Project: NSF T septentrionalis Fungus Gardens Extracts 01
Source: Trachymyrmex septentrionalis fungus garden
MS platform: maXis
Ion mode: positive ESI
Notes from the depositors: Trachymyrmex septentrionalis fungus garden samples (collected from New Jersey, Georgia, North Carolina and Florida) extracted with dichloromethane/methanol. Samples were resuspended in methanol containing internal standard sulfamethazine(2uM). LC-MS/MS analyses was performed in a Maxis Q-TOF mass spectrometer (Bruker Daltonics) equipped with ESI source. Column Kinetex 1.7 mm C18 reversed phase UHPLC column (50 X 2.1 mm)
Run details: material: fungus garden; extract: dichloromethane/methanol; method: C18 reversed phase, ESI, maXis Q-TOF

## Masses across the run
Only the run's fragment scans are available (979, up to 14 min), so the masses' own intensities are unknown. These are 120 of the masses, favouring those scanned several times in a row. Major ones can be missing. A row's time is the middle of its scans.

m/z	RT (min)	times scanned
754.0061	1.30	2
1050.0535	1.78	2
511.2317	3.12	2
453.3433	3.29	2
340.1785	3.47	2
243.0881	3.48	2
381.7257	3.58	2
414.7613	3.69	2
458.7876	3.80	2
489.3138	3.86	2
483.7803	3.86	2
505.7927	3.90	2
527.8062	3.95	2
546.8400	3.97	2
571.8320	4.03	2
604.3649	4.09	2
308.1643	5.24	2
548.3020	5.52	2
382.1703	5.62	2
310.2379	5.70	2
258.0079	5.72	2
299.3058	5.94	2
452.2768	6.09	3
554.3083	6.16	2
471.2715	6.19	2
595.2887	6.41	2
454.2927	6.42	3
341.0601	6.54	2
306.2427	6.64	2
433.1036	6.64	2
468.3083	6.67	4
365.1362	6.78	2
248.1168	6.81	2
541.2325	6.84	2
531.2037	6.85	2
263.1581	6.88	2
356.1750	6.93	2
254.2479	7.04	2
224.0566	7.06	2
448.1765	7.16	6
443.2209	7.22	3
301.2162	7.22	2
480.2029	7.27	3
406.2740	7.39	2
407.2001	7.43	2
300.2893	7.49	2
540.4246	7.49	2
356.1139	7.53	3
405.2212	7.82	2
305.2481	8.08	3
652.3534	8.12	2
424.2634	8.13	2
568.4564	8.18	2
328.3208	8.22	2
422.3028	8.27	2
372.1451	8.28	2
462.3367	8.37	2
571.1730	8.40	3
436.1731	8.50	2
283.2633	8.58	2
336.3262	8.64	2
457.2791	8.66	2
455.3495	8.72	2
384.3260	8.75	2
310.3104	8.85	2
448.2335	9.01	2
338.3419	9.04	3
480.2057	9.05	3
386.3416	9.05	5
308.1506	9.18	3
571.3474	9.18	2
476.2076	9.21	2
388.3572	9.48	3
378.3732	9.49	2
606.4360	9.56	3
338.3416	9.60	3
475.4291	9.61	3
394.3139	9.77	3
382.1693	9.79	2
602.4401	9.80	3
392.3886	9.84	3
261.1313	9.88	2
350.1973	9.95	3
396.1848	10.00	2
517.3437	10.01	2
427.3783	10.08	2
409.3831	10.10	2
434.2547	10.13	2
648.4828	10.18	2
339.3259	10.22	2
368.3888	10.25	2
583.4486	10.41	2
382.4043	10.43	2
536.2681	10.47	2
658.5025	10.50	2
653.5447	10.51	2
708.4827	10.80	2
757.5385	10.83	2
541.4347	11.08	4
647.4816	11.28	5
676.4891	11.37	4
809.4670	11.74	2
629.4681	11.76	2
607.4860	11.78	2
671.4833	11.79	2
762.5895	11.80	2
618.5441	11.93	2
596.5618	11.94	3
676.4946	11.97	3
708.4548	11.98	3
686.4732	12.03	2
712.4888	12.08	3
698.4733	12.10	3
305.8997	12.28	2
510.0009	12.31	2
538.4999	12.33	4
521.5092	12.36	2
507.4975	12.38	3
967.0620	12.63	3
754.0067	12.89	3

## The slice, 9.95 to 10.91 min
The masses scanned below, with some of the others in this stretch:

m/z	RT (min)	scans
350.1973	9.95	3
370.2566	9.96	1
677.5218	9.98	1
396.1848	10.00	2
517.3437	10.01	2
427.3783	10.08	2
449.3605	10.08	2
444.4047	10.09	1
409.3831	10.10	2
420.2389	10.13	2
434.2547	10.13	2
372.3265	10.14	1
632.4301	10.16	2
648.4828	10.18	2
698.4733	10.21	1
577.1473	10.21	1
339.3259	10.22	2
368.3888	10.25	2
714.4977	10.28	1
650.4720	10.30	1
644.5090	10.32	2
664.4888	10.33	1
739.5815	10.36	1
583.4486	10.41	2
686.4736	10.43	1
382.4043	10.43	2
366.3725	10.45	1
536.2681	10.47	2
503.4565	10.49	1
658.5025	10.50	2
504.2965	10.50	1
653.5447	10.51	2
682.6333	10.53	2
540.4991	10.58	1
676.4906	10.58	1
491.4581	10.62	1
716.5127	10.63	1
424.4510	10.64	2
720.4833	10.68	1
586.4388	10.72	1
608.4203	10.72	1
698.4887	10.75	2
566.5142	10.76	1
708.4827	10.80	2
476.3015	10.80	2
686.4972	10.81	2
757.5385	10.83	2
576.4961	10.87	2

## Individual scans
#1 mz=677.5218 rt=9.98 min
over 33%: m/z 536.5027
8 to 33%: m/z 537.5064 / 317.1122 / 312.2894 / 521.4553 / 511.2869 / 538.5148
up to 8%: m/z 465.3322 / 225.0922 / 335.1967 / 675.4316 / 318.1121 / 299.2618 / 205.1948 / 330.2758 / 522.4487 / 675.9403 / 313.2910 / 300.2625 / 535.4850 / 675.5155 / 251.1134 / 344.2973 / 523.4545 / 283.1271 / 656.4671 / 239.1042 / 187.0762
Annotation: Tentatively the lipid PE-Cer 34:1;O3 (C36H73N2O7P, [M+H]+).
Peaks: 312.2894 C19H38NO2+ | 465.3322 C24H50O6P+ | 521.4553 C33H61O4+ | 536.5027 C34H66NO3+

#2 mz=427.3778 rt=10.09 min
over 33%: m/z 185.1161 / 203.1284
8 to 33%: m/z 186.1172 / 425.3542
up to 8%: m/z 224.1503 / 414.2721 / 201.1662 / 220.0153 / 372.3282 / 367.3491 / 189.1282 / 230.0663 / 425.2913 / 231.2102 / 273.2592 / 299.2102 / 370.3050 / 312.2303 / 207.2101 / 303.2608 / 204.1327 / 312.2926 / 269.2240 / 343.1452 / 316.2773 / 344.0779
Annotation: Likely formula C26H50O4 ([M+H]+, ion C26H51O4+). Likely class: Fatty Acyls.
Peaks: 185.1161 C10H17O3+ | 189.1282 C13H17O+ | 203.1284 C10H19O4+ | 231.2102 C17H27+
Possible structures for C26H50O4 [M+H]+ (probability): 46% Dioctyl sebacate, CCCCCCCCOC(=O)CCCCCCCCC(=O)OCCCCCCCC | 7% 10-O-octan-2-yl 1-O-octyl decanedioate, CCCCCCCCOC(=O)CCCCCCCCC(=O)OC(C)CCCCCC | 47% something else

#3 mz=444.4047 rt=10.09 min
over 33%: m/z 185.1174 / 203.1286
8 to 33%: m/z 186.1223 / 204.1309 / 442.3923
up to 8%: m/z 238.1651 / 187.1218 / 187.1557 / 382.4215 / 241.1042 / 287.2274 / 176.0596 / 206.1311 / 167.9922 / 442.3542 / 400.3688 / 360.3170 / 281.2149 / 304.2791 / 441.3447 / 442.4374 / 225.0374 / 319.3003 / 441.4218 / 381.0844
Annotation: Comes out with scan 2, and the two masses fit one molecule, C26H50O4, as [M+H]+ there and [M+NH4]+ here. Tentatively bis (2ethylhexyl) sebacate, CCCCC(CC)COC(=O)CCCCCCCCC(=O)OCC(CC)CCCC or a related isomer (C26H50O4, [M+NH4]+). Likely class: Fatty Acyls.
Peaks: 185.1174 C10H17O3+ | 203.1286 C10H19O4+

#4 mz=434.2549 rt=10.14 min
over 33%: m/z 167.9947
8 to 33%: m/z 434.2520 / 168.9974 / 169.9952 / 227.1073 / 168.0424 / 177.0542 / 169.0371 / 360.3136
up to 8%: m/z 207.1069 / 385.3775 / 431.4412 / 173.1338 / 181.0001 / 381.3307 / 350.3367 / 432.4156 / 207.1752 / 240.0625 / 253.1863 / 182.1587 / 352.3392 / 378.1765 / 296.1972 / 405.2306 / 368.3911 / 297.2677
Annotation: Tentative composition C24H36NO6+. A better scan would help confirm this. Much of the strong signal is not assigned to this ion.

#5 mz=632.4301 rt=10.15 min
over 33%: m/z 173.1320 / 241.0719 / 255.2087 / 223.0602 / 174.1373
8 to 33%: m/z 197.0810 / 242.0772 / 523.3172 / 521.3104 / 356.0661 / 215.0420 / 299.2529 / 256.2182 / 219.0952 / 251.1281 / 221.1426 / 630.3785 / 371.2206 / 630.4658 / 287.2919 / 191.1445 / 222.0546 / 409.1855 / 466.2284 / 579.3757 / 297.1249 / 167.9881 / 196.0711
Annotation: Tentative composition C40H58NO5+. A better scan would help confirm this.

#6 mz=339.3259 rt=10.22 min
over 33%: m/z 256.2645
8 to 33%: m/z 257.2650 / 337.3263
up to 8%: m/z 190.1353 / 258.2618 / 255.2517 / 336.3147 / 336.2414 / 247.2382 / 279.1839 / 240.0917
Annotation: Tentative composition C22H43O2+. A better scan would help confirm this. Much of the strong signal is not assigned to this ion.

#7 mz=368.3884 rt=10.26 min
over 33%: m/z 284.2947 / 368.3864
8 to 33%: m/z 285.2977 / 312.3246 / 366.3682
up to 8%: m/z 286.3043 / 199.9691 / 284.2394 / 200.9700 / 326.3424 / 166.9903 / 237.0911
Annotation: Likely formula C24H49NO ([M+H]+, ion C24H50NO+). Likely class: Fatty Acyls. A better scan would help confirm this.
Peaks: 284.2947 C18H38NO+ (C6H12 lost) | 312.3246 C20H42NO+ (C4H8 lost) | 368.3864 C24H50NO+ (precursor)

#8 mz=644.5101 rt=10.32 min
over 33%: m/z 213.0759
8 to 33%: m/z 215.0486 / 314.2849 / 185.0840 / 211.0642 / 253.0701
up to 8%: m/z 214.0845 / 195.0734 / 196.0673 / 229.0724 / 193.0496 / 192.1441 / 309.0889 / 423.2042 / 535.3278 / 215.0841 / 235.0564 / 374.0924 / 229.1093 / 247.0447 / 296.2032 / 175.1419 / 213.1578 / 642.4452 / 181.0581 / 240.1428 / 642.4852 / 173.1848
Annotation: Tentatively the lipid HexCer 30:1;O2 (C36H69NO8, [M+H]+). A better scan would help confirm this.
Peaks: 185.0840 C12H11NO+• | 193.0496 C10H9O4+ | 213.0759 C10H13O5+ | 253.0701 C12H13O6+ | 314.2849 C22H36N+

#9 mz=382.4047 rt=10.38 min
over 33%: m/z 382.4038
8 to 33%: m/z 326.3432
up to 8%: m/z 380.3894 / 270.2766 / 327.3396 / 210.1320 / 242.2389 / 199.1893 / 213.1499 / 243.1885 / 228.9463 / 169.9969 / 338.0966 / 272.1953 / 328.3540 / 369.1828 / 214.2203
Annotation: Tentative composition C25H52NO+. A better scan would help confirm this.

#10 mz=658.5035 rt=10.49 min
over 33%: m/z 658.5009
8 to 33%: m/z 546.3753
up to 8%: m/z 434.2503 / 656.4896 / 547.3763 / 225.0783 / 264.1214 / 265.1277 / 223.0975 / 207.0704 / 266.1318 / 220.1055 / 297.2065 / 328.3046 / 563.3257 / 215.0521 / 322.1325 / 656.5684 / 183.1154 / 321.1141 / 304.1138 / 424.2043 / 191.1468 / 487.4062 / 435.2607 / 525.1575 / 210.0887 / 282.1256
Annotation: Tentative composition C38H69NNaO6+. This ion alone may not settle the call.
Peaks: 215.0521 C7H12NaO6+ | 264.1214 C12H19NNaO4+ | 297.2065 C17H29O4+ | 304.1138 C14H19NNaO5+ | 434.2503 C22H37NNaO6+ | 546.3753 C30H53NNaO6+ | 658.5009 C38H69NNaO6+ (precursor)

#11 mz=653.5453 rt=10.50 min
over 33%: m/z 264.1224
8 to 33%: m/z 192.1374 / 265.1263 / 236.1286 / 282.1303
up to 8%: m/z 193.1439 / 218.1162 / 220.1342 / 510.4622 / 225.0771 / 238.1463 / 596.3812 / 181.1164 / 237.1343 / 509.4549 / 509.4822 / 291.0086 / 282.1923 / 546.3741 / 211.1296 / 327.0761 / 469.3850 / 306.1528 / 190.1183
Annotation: Tentative composition C38H73N2O6+. This ion alone may not settle the call.
Peaks: 192.1374 C12H18NO+ | 193.1439 C9H21O4+ | 236.1286 C13H18NO3+ | 264.1224 C14H18NO4+

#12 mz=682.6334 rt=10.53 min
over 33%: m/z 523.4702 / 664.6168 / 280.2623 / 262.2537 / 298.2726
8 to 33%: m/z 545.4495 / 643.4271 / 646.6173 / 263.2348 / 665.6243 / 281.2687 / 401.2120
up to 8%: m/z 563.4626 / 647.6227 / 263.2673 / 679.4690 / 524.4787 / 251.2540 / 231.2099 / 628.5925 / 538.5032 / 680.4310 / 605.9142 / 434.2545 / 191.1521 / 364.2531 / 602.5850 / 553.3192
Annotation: Likely formula C42H83NO5 ([M+H]+, ion C42H84NO5+). Likely class: Sphingolipids.
Peaks: 231.2099 C17H27+ | 262.2537 C18H32N+ | 280.2623 C18H34NO+ | 298.2726 C18H36NO2+ | 523.4702 C33H63O4+ | 602.5850 C40H76NO2+

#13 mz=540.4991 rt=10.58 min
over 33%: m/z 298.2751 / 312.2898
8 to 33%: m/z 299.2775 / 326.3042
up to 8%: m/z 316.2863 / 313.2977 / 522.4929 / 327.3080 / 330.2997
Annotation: Ion formula C33H66NO4+; adduct and structure open.
Peaks: 298.2751 C18H36NO2+ | 312.2898 C19H38NO2+ | 326.3042 C20H40NO2+

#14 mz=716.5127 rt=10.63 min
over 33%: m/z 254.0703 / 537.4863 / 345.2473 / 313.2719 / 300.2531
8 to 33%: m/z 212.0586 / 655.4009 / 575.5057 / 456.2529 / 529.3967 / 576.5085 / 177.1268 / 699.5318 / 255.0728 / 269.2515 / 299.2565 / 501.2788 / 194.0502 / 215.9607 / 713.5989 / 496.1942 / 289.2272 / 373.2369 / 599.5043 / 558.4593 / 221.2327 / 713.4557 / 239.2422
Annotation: Tentative composition C39H73NO8P+. The selected precursor is its M+2 isotope peak.

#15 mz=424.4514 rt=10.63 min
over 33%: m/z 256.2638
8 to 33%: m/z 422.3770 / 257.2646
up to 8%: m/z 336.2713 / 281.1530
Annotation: Likely formula C28H57NO ([M+H]+, ion C28H58NO+).
Peaks: 256.2638 C16H34NO+
Possible structures for C28H57NO [M+H]+ (probability): 21% N-dodecylhexadecanamide, CCCCCCCCCCCCCCCC(=O)NCCCCCCCCCCCC | 79% something else

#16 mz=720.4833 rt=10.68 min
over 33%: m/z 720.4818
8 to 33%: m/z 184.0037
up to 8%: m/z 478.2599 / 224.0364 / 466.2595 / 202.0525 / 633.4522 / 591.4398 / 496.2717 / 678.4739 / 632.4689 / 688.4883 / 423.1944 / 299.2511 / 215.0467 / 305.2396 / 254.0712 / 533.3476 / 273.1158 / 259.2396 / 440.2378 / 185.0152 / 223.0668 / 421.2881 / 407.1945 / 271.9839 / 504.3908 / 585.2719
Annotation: Neutral losses: C2H2O to 678.4739, C5H7NO3 to 591.4398. No confident formula. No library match.

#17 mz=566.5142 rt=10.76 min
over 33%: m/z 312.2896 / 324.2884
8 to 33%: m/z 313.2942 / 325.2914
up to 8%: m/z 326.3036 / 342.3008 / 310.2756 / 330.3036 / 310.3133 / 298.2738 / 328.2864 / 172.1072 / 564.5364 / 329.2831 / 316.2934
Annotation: Tentative composition C35H68NO4+. This ion alone may not settle the call.
Peaks: 298.2738 C18H36NO2+ | 312.2896 C19H38NO2+ | 324.2884 C20H38NO2+ | 326.3036 C20H40NO2+ | 342.3008 C20H40NO3+

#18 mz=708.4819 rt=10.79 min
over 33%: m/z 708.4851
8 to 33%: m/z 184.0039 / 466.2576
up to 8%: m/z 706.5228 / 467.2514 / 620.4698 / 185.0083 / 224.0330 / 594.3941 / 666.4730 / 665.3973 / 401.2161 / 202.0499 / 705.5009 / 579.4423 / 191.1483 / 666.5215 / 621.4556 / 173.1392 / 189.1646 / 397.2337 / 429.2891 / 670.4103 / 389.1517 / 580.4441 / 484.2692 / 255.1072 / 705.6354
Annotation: Neutral losses: C2H2O to 666.4730. No confident formula. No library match.

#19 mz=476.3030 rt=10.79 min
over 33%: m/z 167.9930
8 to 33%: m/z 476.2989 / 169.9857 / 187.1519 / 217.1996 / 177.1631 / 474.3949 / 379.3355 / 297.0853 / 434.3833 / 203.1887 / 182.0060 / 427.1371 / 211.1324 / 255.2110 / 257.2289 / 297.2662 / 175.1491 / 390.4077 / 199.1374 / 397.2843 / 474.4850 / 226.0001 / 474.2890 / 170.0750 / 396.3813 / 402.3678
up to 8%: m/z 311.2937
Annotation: Tentative formulas, best first: C24H46NO6S+ 0.10. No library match.

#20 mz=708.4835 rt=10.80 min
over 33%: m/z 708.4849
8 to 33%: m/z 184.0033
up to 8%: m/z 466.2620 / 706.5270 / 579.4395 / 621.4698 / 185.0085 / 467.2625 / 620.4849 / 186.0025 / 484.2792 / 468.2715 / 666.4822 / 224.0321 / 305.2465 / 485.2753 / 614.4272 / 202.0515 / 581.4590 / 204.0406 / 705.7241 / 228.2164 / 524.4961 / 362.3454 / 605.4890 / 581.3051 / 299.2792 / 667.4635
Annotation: Neutral losses: C5H7NO3 to 579.4395. Tentative formulas, best first: C36H71NO10P+ 0.12. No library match.

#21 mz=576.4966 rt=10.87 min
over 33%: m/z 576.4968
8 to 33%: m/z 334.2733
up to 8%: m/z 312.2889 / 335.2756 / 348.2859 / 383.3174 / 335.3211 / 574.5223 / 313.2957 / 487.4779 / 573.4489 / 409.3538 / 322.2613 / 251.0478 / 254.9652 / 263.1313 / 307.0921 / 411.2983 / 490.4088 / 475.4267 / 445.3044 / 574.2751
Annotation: Tentative formulas, best first: C36H66NO4+ 0.27. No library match.

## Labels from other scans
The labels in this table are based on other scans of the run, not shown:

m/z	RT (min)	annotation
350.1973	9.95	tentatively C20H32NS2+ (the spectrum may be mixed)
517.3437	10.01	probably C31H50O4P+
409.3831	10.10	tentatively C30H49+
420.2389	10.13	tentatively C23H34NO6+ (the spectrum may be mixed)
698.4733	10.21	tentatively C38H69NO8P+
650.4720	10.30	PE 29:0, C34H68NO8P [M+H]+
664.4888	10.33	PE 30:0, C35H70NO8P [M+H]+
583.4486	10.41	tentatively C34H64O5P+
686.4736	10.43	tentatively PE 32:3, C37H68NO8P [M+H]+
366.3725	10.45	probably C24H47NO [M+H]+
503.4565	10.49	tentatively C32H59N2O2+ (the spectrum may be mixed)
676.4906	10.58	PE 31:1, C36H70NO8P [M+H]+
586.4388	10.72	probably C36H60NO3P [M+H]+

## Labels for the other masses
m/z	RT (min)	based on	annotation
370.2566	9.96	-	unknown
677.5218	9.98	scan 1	tentatively PE-Cer 34:1;O3, C36H73N2O7P [M+H]+
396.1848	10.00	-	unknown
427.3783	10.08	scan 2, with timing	probably [M+H]+ of the molecule that gives 444.4047 (tentatively bis (2ethylhexyl) sebacate or an isomer), usually a lab contaminant
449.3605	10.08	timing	probably [M+Na]+ of the molecule that gives 444.4047 (tentatively bis (2ethylhexyl) sebacate or an isomer), usually a lab contaminant
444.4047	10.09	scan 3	tentatively bis (2ethylhexyl) sebacate or an isomer, C26H50O4 [M+NH4]+, usually a lab contaminant
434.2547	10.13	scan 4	tentatively C24H36NO6+ (the spectrum may be mixed)
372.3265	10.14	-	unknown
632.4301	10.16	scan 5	tentatively C40H58NO5+
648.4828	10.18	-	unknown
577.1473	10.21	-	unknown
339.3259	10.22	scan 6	tentatively C22H43O2+ (the spectrum may be mixed)
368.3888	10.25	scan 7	probably C24H49NO [M+H]+
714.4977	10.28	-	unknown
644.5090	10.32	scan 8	tentatively HexCer 30:1;O2, C36H69NO8 [M+H]+
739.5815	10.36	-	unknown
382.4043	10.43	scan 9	tentatively C25H52NO+
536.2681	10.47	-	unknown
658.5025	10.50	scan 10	tentatively C38H69NNaO6+
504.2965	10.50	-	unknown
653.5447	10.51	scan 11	tentatively C38H73N2O6+
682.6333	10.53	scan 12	probably C42H83NO5 [M+H]+
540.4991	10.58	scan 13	C33H66NO4+
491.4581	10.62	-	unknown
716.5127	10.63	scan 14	perhaps an isotope peak of C39H73NO8P+
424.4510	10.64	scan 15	probably C28H57NO [M+H]+
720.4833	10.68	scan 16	unknown
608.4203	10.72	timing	probably [M+Na]+ of the molecule that gives 586.4388 (C36H60NO3P)
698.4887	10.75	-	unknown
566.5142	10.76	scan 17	tentatively C35H68NO4+
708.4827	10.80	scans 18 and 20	unknown
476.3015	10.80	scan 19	unknown
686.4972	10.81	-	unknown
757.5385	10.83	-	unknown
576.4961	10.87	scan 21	unknown

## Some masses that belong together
- At 10.09 min, 3 masses probably come from one molecule, tentatively bis (2ethylhexyl) sebacate or an isomer (C26H50O4), usually a lab contaminant: 444.4047 [M+NH4]+, 427.3783 [M+H]+ and 449.3605 [M+Na]+.
- At 10.72 min, 2 masses probably come from one molecule, C36H60NO3P: 586.4388 [M+H]+ and 608.4203 [M+Na]+.